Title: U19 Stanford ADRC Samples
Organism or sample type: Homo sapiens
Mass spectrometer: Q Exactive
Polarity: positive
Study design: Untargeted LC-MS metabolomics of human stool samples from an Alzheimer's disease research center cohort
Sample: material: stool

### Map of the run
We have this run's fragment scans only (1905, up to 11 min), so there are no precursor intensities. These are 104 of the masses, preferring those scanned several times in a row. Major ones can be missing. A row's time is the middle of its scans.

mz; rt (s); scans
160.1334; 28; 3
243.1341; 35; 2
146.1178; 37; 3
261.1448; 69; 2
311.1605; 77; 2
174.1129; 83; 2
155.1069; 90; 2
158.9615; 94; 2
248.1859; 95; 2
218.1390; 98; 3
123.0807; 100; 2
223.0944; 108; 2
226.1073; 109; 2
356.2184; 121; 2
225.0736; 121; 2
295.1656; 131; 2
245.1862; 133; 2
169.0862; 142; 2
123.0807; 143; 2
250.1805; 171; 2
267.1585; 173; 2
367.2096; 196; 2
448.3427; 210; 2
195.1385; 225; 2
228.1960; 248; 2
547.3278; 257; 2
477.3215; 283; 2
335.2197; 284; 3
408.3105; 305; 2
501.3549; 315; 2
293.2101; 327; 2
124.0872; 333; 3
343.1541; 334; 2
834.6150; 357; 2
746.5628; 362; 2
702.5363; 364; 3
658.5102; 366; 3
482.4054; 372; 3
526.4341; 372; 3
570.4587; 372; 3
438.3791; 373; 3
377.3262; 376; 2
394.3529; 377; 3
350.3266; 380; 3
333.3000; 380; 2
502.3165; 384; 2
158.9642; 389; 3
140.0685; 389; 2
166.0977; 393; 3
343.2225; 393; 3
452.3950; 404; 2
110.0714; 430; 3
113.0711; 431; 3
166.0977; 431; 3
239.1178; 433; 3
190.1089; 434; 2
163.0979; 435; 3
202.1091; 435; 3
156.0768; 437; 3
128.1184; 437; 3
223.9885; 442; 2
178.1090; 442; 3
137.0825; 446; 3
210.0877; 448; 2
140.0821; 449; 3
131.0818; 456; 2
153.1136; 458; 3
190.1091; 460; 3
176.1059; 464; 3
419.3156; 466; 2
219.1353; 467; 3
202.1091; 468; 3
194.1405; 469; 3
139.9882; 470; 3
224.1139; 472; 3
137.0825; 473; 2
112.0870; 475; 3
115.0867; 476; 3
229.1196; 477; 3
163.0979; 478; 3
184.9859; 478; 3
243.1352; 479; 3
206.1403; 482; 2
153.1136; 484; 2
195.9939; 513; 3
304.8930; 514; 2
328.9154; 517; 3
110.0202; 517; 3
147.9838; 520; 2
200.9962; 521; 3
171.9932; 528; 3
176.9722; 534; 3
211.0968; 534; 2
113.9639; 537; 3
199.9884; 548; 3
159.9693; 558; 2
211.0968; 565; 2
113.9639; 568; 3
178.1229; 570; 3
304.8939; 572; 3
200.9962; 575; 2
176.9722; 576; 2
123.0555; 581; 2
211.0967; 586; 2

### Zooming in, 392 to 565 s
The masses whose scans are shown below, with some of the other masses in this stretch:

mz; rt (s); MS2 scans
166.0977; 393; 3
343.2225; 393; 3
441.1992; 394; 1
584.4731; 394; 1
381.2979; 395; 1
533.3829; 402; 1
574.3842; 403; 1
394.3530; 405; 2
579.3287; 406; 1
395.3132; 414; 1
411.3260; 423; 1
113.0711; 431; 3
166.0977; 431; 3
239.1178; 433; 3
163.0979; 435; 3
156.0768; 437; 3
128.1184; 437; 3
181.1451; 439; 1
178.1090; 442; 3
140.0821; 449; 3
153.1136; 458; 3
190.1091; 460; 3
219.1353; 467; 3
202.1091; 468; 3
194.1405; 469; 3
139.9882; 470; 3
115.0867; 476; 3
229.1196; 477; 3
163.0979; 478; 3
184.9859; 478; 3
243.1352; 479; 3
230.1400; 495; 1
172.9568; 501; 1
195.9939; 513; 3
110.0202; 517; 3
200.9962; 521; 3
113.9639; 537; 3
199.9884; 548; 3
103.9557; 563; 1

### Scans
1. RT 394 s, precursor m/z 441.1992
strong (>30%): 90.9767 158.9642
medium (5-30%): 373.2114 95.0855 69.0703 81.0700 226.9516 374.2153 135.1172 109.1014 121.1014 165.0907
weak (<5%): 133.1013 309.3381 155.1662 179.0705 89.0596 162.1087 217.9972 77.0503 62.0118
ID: Low-mass fragments fit 135.1172 C10H15+, 121.1014 C9H13+, 109.1014 C8H13+, 95.0855 C7H11+, 81.0700 C6H9+, 69.0703 C5H9+.

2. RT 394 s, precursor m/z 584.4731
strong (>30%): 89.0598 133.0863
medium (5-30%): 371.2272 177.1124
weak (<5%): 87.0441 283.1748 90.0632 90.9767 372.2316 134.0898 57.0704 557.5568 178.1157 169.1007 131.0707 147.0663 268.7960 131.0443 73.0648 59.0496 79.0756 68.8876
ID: Tentatively CCCCCCCCCCCCCCOCCOCCOCCOCCOCCOCCOCCOCCO or a related isomer (C30H62O9, [M+NH4]+).
Assigned peaks:
m/z 371.2272 C16H35O9+
m/z 177.1124 C8H17O4+
m/z 133.0863 C6H13O3+
m/z 89.0598 C4H9O2+

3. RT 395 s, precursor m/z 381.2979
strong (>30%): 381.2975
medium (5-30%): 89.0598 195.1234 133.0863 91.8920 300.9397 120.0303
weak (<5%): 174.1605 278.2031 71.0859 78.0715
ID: Low-mass fragments fit 174.1605 C8H20N3O+, 133.0863 C6H13O3+, 89.0598 C4H9O2+, 71.0859 C5H11+. Possible markers: 133.0863 (polyethylene glycol unit), 89.0598 (polyethylene glycol unit).

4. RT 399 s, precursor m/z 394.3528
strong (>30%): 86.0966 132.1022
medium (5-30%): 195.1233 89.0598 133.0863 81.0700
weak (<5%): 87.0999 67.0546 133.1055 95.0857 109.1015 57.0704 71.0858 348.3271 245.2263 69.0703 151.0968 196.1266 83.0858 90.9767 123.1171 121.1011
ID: Ion formula probably C21H48NO5+.
Assigned peaks:
m/z 195.1233 C8H19O5+
m/z 95.0857 C7H11+
m/z 81.0700 C6H9+
m/z 67.0546 C5H7+

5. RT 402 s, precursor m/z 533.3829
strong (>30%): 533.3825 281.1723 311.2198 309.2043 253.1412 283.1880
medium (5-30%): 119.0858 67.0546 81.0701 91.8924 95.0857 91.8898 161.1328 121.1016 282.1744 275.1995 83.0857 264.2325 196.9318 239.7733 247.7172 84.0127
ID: Low-mass fragments fit 161.1328 C12H17+, 121.1016 C9H13+, 119.0858 C9H11+, 95.0857 C7H11+, 83.0857 C6H11+, 81.0701 C6H9+, 67.0546 C5H7+.

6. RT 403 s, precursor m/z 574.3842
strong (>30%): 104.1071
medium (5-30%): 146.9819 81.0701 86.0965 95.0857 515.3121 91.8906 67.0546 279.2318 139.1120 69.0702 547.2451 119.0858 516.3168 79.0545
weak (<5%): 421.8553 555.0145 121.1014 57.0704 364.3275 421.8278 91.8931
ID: Likely the lipid LPC 20:0 (C28H58NO7P, [M+Na]+).
Assigned peaks:
m/z 515.3121 C25H49NaO7P+ loss of C3H9N
m/z 279.2318 C18H31O2+
m/z 146.9819 C2H5NaO4P+
m/z 139.1120 C9H15O+
m/z 121.1014 C9H13+
m/z 119.0858 C9H11+
m/z 104.1071 C5H14NO+
m/z 95.0857 C7H11+
m/z 86.0965 C5H12N+
m/z 81.0701 C6H9+
m/z 79.0545 C6H7+
m/z 69.0702 C5H9+
m/z 67.0546 C5H7+
m/z 57.0704 C4H9+

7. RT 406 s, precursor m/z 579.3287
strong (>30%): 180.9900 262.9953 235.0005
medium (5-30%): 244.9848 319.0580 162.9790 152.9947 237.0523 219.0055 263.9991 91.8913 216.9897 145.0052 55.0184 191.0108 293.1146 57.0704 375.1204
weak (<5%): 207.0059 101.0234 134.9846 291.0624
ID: C28H52O10P+; most likely C28H51O10P as [M+H]+. No structure assigned.
Structure candidates for C28H51O10P [M+H]+, most likely first:
CCCCOC(=O)CC(C(=O)OCCCC)P(=O)(OCCCC)C(CC(=O)OCCCC)C(=O)OCCCC (in silico): 0.18
none of these: 0.82
Assigned peaks:
m/z 293.1146 C12H22O6P+
m/z 291.0624 C11H16O7P+
m/z 262.9953 C8H8O8P+
m/z 244.9848 C8H6O7P+
m/z 237.0523 C8H14O6P+
m/z 235.0005 C7H8O7P+
m/z 219.0055 C7H8O6P+
m/z 216.9897 C7H6O6P+
m/z 207.0059 C6H8O6P+
m/z 191.0108 C6H8O5P+
m/z 180.9900 C4H6O6P+
m/z 162.9790 C4H4O5P+
m/z 152.9947 C3H6O5P+
m/z 145.0052 C5H6O3P+
m/z 134.9846 C3H4O4P+
m/z 101.0234 C4H5O3+
m/z 57.0704 C4H9+
m/z 55.0184 C3H3O+

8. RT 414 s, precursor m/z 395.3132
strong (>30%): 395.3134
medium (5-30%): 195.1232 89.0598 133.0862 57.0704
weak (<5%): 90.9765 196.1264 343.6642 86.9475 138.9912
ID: C22H44NaO4+; most likely C22H44O4 as [M+Na]+. No structure assigned.

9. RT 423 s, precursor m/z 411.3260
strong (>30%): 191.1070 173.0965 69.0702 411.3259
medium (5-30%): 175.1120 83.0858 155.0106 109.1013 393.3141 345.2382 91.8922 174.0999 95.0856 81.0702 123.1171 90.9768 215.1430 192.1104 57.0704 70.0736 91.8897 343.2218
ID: Tentatively CC(C)C(C)C=CC(C)C1CCC2C3=C(CCC21C)C1(C)CCC(O)CC1=CC3=O or a related isomer (C28H42O2, [M+H]+).
Structure candidates, most likely first:
CC(C)C(C)C=CC(C)C1CCC2C3=C(CCC21C)C1(C)CCC(O)CC1=CC3=O as [M+H]+: 0.44
Ergosterol peroxide, CC(C)C(C)C=CC(C)C1CCC2C1(C)CCC1C23C=CC2(CC(O)CCC12C)OO3 as [M+H-H2O]+: 0.04
none of these: 0.52
Assigned peaks:
m/z 411.3259 C28H43O2+ precursor
m/z 215.1430 C15H19O+
m/z 191.1070 C12H15O2+
m/z 175.1120 C12H15O+
m/z 173.0965 C12H13O+
m/z 123.1171 C9H15+
m/z 109.1013 C8H13+
m/z 95.0856 C7H11+
m/z 83.0858 C6H11+
m/z 81.0702 C6H9+
m/z 69.0702 C5H9+
m/z 57.0704 C4H9+

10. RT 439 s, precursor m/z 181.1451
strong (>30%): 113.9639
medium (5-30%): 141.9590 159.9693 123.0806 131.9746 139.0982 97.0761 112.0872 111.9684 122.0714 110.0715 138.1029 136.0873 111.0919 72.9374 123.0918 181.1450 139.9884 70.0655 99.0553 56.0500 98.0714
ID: Ion formula probably C9H17N4+. The call may need more than this one scan. Much of the strong signal is not assigned to this ion.

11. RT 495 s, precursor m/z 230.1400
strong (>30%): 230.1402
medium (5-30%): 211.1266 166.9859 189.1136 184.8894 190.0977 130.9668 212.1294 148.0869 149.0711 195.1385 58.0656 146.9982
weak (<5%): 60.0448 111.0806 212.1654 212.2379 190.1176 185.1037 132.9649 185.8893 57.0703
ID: Ion formula probably C12H16N5+. The call may need more than this one scan.

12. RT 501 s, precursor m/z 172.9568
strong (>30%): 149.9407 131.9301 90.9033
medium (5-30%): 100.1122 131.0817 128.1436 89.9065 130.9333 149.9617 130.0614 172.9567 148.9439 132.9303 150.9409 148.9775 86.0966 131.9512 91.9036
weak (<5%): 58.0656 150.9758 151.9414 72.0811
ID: Likely inorganic or metal-containing ion.

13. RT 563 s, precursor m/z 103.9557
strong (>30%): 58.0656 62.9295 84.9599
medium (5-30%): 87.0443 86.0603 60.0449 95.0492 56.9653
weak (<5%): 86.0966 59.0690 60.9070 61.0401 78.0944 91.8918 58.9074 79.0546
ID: Unassigned.

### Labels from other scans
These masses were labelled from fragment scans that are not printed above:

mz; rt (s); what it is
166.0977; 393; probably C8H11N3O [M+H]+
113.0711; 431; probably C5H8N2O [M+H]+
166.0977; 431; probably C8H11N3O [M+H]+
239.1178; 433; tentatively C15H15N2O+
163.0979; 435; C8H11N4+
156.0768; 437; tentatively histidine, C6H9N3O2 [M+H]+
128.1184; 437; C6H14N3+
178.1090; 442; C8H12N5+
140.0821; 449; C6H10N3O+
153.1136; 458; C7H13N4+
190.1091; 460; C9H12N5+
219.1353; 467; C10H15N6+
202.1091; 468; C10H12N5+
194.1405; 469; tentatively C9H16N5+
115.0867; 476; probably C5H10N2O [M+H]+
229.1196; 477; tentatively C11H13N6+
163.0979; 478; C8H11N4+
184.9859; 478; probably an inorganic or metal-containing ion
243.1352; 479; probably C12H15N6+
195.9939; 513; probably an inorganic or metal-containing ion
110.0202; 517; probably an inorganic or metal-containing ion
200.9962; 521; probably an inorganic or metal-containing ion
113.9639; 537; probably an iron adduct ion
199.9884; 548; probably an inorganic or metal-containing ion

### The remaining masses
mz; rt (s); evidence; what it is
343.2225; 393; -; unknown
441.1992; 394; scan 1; unknown
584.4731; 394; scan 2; tentatively CCCCCCCCCCCCCCOCCOCCOCCOCCOCCOCCOCCOCCO or an isomer, C30H62O9 [M+NH4]+, usually a lab contaminant
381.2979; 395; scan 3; unknown
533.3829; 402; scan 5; unknown
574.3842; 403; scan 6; likely LPC 20:0, C28H58NO7P [M+Na]+
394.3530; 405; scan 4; tentatively C21H48NO5+
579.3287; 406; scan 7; probably C28H51O10P [M+H]+
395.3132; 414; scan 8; probably C22H44O4 [M+Na]+
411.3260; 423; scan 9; tentatively CC(C)C(C)C=CC(C)C1CCC2C3=C(CCC21C)C1(C)CCC(O)CC1=CC3=O or an isomer, C28H42O2 [M+H]+
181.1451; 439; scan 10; tentatively C9H17N4+ (the spectrum may be mixed)
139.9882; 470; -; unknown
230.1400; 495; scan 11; tentatively C12H16N5+
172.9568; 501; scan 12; probably an inorganic or metal-containing ion
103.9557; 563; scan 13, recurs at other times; unknown (perhaps background, or a peak's tail)